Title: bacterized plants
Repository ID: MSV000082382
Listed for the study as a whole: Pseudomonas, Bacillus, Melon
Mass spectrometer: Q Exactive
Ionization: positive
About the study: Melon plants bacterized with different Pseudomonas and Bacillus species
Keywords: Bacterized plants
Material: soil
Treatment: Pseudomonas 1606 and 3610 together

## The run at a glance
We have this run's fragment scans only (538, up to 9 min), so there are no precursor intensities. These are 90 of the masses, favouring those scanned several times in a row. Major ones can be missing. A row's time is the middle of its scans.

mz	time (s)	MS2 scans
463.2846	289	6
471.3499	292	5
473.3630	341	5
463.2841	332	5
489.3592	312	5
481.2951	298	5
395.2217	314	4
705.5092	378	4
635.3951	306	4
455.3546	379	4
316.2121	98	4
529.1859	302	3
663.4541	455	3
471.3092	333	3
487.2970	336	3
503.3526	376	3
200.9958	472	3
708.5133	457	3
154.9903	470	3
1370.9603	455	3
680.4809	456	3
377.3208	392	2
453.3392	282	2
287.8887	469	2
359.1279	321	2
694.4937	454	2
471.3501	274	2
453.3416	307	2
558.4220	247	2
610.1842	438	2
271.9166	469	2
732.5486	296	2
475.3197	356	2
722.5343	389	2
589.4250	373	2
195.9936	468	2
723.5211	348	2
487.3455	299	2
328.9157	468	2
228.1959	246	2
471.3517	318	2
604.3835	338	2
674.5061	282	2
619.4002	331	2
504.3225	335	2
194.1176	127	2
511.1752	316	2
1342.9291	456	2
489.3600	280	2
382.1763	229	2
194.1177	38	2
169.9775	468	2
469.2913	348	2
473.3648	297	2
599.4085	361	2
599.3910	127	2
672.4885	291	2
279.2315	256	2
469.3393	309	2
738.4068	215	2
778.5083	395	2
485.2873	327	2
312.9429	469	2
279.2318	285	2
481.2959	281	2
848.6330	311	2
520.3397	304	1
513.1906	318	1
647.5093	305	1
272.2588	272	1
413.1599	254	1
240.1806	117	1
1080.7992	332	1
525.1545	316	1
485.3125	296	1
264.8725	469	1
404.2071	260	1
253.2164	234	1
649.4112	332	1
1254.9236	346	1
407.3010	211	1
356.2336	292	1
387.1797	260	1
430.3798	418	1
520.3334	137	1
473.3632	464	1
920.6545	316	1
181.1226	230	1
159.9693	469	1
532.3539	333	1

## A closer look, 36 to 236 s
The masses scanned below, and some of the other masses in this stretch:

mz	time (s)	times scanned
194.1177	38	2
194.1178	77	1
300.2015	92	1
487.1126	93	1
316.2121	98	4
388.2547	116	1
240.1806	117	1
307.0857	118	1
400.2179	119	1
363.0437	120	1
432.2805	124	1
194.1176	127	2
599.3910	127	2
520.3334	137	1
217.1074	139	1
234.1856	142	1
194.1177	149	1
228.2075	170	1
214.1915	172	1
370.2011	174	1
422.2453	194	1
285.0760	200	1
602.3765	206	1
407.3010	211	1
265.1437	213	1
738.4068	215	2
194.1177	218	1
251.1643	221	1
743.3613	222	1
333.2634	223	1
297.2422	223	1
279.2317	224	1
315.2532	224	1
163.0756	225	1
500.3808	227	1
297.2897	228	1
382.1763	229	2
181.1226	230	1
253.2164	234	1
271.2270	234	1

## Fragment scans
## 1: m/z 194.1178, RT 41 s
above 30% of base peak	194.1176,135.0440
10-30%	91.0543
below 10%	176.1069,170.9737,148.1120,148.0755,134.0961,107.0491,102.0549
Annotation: Ion C11H16NO2+, likely [M+H]+ of C11H15NO2; structure open.
Chance of each structure for C11H15NO2 [M+H]+:
  2-phenyl-2-(propylamino)acetic acid, CCCNC(C(=O)O)c1ccccc1 (13%)
  2-phenyl-2-(trimethylazaniumyl)acetate, C[N+](C)(C)C(C(=O)[O-])c1ccccc1 (7%)
  none of these (80%)
Fragment ions:
  91.0543 C7H7+
  107.0491 C7H7O+ loss of C4H9NO
  135.0440 C8H7O2+ loss of C3H9N
  176.1069 C11H14NO+ loss of H2O
  194.1176 precursor

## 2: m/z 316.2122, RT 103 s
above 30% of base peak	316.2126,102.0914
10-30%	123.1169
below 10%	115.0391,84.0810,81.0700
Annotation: Ion C16H30NO5+, likely [M+H]+ of C16H29NO5; structure open.
Chance of each structure for C16H29NO5 [M+H]+:
  COC(=O)CCC(=O)OCCN1C(C)(C)CC(O)CC1(C)C (11%)
  CC1(C)CC(OC(=O)CCCC(=O)O)CC(C)(C)N1CCO (in silico) (3%)
  COC(=O)CCC(=O)OC1CC(C)(C)N(CCO)C(C)(C)C1 (in silico) (3%)
  none of these (83%)
Fragment ions:
  81.0700 C6H9+
  84.0810 C5H10N+
  102.0914 C5H12NO+
  123.1169 C9H15+
  316.2126 precursor

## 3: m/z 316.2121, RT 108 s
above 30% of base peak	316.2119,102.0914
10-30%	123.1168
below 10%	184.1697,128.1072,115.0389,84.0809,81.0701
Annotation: Ion C16H30NO5+, likely [M+H]+ of C16H29NO5; structure open.
Chance of each structure for C16H29NO5 [M+H]+:
  COC(=O)CCC(=O)OCCN1C(C)(C)CC(O)CC1(C)C (11%)
  CC1(C)CC(OC(=O)CCCC(=O)O)CC(C)(C)N1CCO (in silico) (3%)
  COC(=O)CCC(=O)OC1CC(C)(C)N(CCO)C(C)(C)C1 (in silico) (3%)
  none of these (83%)
Fragment ions:
  81.0701 C6H9+
  102.0914 C5H12NO+
  115.0389 C5H7O3+
  123.1168 C9H15+
  316.2119 precursor

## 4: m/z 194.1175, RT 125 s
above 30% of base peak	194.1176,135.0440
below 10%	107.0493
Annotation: Ion formula C11H16NO2+; adduct and structure open.
Fragment ions:
  107.0493 C7H7O+ loss of C4H9NO
  135.0440 C8H7O2+ loss of C3H9N
  194.1176 precursor

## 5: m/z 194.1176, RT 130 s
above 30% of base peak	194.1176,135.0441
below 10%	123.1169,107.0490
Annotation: Ion formula C11H16NO2+; adduct and structure open.
Fragment ions:
  107.0490 C7H7O+ loss of C4H9NO
  123.1169 C9H15+ loss of C2HNO2
  135.0441 C8H7O2+ loss of C3H9N
  194.1176 precursor

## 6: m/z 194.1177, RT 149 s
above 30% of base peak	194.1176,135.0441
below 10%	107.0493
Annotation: Ion formula C11H16NO2+; adduct and structure open.
Fragment ions:
  107.0493 C7H7O+ loss of C4H9NO
  135.0441 C8H7O2+ loss of C3H9N
  194.1176 precursor

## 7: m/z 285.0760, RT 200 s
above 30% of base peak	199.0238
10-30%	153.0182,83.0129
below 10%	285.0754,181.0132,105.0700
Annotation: By mass alone: 105.0700 C8H9+, 83.0129 C4H3O2+.

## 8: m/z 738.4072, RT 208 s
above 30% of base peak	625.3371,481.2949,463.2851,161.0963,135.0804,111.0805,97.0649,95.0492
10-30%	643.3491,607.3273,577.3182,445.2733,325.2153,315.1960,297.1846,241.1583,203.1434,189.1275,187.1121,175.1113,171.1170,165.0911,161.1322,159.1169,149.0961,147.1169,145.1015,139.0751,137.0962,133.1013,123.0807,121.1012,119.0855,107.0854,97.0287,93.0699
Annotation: C38H56O13, [M+NH4]+: Cucurbitacin B 2-O-beta-D-glucoside or an isomer (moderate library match). CC(=O)OC(C)(C)C=CC(=O)C(C)(O)C1C(O)CC2(C)C3CC=C4C(CC(OC5OC(CO)C(O)C(O)C5O)C(=O)C4(C)C)C3(C)C(=O)CC12C.
Fragment ions:
  95.0492 C6H7O+
  97.0649 C6H9O+
  107.0854 C8H11+
  111.0805 C7H11O+
  119.0855 C9H11+
  123.0807 C8H11O+
  133.1013 C10H13+
  135.0804 C9H11O+
  137.0962 C9H13O+
  139.0751 C8H11O2+
  145.1015 C11H13+
  147.1169 C11H15+
  149.0961 C10H13O+
  159.1169 C12H15+
  161.0963 C11H13O+
  161.1322 C12H17+
  165.0911 C10H13O2+
  171.1170 C13H15+
  175.1113 C12H15O+
  187.1121 C13H15O+
  189.1275 C13H17O+
  203.1434 C14H19O+
  241.1583 C17H21O+
  297.1846 C20H25O2+
  325.2153 C22H29O2+
  481.2949 C30H41O5+

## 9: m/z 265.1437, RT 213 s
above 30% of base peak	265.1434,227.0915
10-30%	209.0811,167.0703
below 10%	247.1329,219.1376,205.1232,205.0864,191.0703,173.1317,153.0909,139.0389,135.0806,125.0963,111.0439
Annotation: Ion C15H21O4+, likely [M+H]+ of C15H20O4; structure open.

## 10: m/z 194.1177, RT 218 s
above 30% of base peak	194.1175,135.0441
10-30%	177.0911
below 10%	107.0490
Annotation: Ion formula C11H16NO2+; adduct and structure open.
Fragment ions:
  107.0490 C7H7O+ loss of C4H9NO
  135.0441 C8H7O2+ loss of C3H9N
  177.0911 C11H13O2+ loss of NH3
  194.1175 precursor

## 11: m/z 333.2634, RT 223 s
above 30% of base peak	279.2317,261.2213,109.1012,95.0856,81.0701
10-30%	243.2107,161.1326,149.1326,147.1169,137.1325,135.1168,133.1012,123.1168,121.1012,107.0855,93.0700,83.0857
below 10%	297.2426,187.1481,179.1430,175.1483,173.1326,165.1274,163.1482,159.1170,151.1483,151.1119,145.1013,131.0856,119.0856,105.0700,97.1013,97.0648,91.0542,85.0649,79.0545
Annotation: Ion C18H37O5+, likely [M+H]+ of C18H36O5; structure open. Class: Fatty Acyls.
Fragment ions:
  79.0545 C6H7+
  81.0701 C6H9+
  83.0857 C6H11+
  85.0649 C5H9O+
  91.0542 C7H7+
  93.0700 C7H9+
  95.0856 C7H11+
  97.0648 C6H9O+
  97.1013 C7H13+
  105.0700 C8H9+
  107.0855 C8H11+
  109.1012 C8H13+
  119.0856 C9H11+
  123.1168 C9H15+
  131.0856 C10H11+
  133.1012 C10H13+
  135.1168 C10H15+
  137.1325 C10H17+
  145.1013 C11H13+
  147.1169 C11H15+
  149.1326 C11H17+
  151.1119 C10H15O+
  151.1483 C11H19+
  159.1170 C12H15+
  161.1326 C12H17+
  163.1482 C12H19+
  165.1274 C11H17O+
  173.1326 C13H17+
  175.1483 C13H19+
  179.1430 C12H19O+
  243.2107 C18H27+
  261.2213 C18H29O+
  279.2317 C18H31O2+ loss of 3 H2O
  297.2426 C18H33O3+ loss of 2 H2O

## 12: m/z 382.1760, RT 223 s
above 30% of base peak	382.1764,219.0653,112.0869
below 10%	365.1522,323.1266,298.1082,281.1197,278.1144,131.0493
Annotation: Ion C21H24N3O4+, likely [M+H]+ of C21H23N3O4; structure open.
Fragment ions:
  112.0869 C5H10N3+
  219.0653 C12H11O4+
  278.1144 C13H16N3O4+
  382.1764 precursor

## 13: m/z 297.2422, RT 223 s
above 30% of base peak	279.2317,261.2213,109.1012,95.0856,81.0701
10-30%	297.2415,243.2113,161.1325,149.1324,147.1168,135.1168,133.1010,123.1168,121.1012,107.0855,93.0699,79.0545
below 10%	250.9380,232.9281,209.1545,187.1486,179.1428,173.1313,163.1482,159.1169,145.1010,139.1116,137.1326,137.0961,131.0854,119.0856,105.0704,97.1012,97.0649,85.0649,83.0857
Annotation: Comes out with scan 11, and together they fit one molecule, C18H36O5, as [M+H]+ there and [M+H-2H2O]+ here. That would make the ion C18H33O3+.
Fragment ions:
  79.0545 C6H7+
  81.0701 C6H9+
  83.0857 C6H11+
  85.0649 C5H9O+
  93.0699 C7H9+
  95.0856 C7H11+
  97.0649 C6H9O+
  97.1012 C7H13+
  105.0704 C8H9+
  107.0855 C8H11+
  109.1012 C8H13+
  119.0856 C9H11+
  123.1168 C9H15+
  131.0854 C10H11+
  133.1010 C10H13+
  135.1168 C10H15+
  137.1326 C10H17+
  139.1116 C9H15O+
  145.1010 C11H13+
  147.1168 C11H15+
  149.1324 C11H17+
  159.1169 C12H15+
  161.1325 C12H17+
  179.1428 C12H19O+
  209.1545 C13H21O2+ loss of C5H12O
  243.2113 C18H27+ loss of 3 H2O
  261.2213 C18H29O+ loss of 2 H2O
  279.2317 C18H31O2+ loss of H2O
  297.2415 precursor

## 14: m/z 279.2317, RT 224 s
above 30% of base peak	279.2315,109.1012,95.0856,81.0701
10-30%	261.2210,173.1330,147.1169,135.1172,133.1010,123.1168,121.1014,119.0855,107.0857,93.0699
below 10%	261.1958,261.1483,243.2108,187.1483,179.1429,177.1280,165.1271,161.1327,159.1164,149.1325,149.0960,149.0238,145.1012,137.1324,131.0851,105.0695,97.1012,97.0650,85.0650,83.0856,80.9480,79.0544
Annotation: Ion formula C18H31O2+; adduct and structure open. May be an in-source fragment.
Fragment ions:
  79.0544 C6H7+
  81.0701 C6H9+
  83.0856 C6H11+
  85.0650 C5H9O+
  93.0699 C7H9+
  95.0856 C7H11+
  97.0650 C6H9O+
  97.1012 C7H13+
  105.0695 C8H9+
  107.0857 C8H11+
  109.1012 C8H13+
  119.0855 C9H11+
  123.1168 C9H15+
  131.0851 C10H11+
  133.1010 C10H13+
  135.1172 C10H15+
  137.1324 C10H17+
  145.1012 C11H13+
  147.1169 C11H15+
  149.0960 C10H13O+
  149.1325 C11H17+
  161.1327 C12H17+
  165.1271 C11H17O+
  177.1280 C12H17O+
  179.1429 C12H19O+
  243.2108 C18H27+ loss of 2 H2O
  261.2210 C18H29O+ loss of H2O
  279.2315 precursor

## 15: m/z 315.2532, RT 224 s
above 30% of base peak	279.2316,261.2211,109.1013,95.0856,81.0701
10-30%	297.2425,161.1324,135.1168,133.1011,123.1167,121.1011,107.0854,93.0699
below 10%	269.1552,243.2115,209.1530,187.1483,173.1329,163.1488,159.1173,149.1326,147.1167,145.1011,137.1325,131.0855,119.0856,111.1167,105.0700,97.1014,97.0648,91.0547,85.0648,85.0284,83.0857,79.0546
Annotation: Appears at about the same time as scan 11, and the two masses fit one molecule, C18H36O5, as [M+H]+ there and [M+H-H2O]+ here. So this ion is probably C18H35O4+.
Chance of each structure for C18H34O4 [M+H]+:
  18-hydroxy-(9,10)-epoxy-octadecanoate, O=C(O)CCCCCCCC1OC1CCCCCCCCO (10%)
  none of these (90%)
Fragment ions:
  79.0546 C6H7+
  81.0701 C6H9+
  83.0857 C6H11+
  93.0699 C7H9+
  95.0856 C7H11+
  97.1014 C7H13+
  107.0854 C8H11+
  109.1013 C8H13+
  119.0856 C9H11+
  123.1167 C9H15+
  131.0855 C10H11+
  133.1011 C10H13+
  135.1168 C10H15+
  137.1325 C10H17+
  145.1011 C11H13+
  147.1167 C11H15+
  149.1326 C11H17+
  161.1324 C12H17+
  173.1329 C13H17+
  243.2115 C18H27+
  261.2211 C18H29O+ loss of 3 H2O
  279.2316 C18H31O2+ loss of 2 H2O
  297.2425 C18H33O3+ loss of H2O

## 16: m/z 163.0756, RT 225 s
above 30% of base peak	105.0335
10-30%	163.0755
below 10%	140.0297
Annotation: Ion C10H11O2+, likely [M+H]+ of C10H10O2; structure open.
Chance of each structure for C10H10O2 [M+H]+:
  Allyl benzoate, C=CCOC(=O)c1ccccc1 (26%)
  Benzoylacetone, CC(=O)CC(=O)c1ccccc1 (7%)
  1-(7-methoxycyclohepta-1,3,4,6-tetraen-1-yl)ethanone, COC1=CC=C=CC=C1C(C)=O (6%)
  none of these (61%)
Fragment ions:
  105.0335 C7H5O+ loss of C3H6O
  163.0755 precursor

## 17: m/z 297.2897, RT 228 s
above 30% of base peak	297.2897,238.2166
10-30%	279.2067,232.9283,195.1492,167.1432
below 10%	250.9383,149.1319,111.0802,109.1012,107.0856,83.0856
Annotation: Ion formula C18H37N2O+; adduct and structure open.
Fragment ions:
  83.0856 C6H11+
  107.0856 C8H11+
  109.1012 C8H13+
  167.1432 C11H19O+
  238.2166 C15H28NO+ loss of C3H9N
  297.2897 precursor

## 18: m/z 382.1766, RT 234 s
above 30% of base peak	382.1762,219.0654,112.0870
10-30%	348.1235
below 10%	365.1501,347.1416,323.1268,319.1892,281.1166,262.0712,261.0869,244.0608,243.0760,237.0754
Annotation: Ion C21H24N3O4+, likely [M+H]+ of C21H23N3O4; structure open.
Fragment ions:
  112.0870 C5H10N3+
  219.0654 C12H11O4+
  243.0760 C13H11N2O3+
  244.0608 C13H10NO4+
  261.0869 C13H13N2O4+
  323.1268 C20H19O4+ loss of CH5N3
  365.1501 C21H21N2O4+ loss of NH3
  382.1762 precursor

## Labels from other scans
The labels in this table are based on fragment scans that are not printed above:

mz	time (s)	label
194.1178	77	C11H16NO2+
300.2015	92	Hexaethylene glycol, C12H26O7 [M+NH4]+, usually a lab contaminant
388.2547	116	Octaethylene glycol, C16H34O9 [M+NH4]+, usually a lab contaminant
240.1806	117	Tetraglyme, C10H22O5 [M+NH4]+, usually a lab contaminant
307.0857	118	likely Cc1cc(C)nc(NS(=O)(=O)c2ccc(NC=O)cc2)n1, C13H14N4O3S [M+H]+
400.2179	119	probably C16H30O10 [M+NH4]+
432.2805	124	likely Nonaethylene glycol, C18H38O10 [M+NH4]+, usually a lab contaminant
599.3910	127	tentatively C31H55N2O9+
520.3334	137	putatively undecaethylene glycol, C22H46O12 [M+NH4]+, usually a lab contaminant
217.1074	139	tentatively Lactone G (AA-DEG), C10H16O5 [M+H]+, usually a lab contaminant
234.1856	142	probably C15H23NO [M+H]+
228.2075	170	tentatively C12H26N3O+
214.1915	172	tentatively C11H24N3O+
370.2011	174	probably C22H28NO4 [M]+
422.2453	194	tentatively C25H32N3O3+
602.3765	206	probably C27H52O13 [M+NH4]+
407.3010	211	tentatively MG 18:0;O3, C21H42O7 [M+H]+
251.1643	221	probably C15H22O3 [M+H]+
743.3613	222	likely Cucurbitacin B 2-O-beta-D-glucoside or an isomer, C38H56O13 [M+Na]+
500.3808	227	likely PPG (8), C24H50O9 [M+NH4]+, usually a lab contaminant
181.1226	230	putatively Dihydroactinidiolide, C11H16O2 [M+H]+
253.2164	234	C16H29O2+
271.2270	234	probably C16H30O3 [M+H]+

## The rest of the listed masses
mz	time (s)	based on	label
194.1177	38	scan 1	probably C11H15NO2 [M+H]+
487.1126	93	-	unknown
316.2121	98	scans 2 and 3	probably C16H29NO5 [M+H]+
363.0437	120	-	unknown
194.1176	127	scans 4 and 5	C11H16NO2+
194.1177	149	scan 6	C11H16NO2+
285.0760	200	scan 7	unknown
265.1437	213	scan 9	probably C15H20O4 [M+H]+
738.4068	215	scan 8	tentatively Cucurbitacin B 2-O-beta-D-glucoside or an isomer, C38H56O13 [M+NH4]+
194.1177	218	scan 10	C11H16NO2+
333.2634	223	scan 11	probably C18H36O5 [M+H]+
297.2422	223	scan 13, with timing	probably [M+H-2H2O]+ of the molecule that gives 333.2634 (C18H36O5)
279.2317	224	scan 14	C18H31O2+
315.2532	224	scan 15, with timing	probably [M+H-H2O]+ of the molecule that gives 333.2634 (C18H36O5)
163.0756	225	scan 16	probably C10H10O2 [M+H]+
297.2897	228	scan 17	C18H37N2O+
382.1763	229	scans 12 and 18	probably C21H23N3O4 [M+H]+

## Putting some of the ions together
- At 223 s, 3 masses probably come from one molecule, C18H36O5: 333.2634 [M+H]+, 315.2532 [M+H-H2O]+ and 297.2422 [M+H-2H2O]+.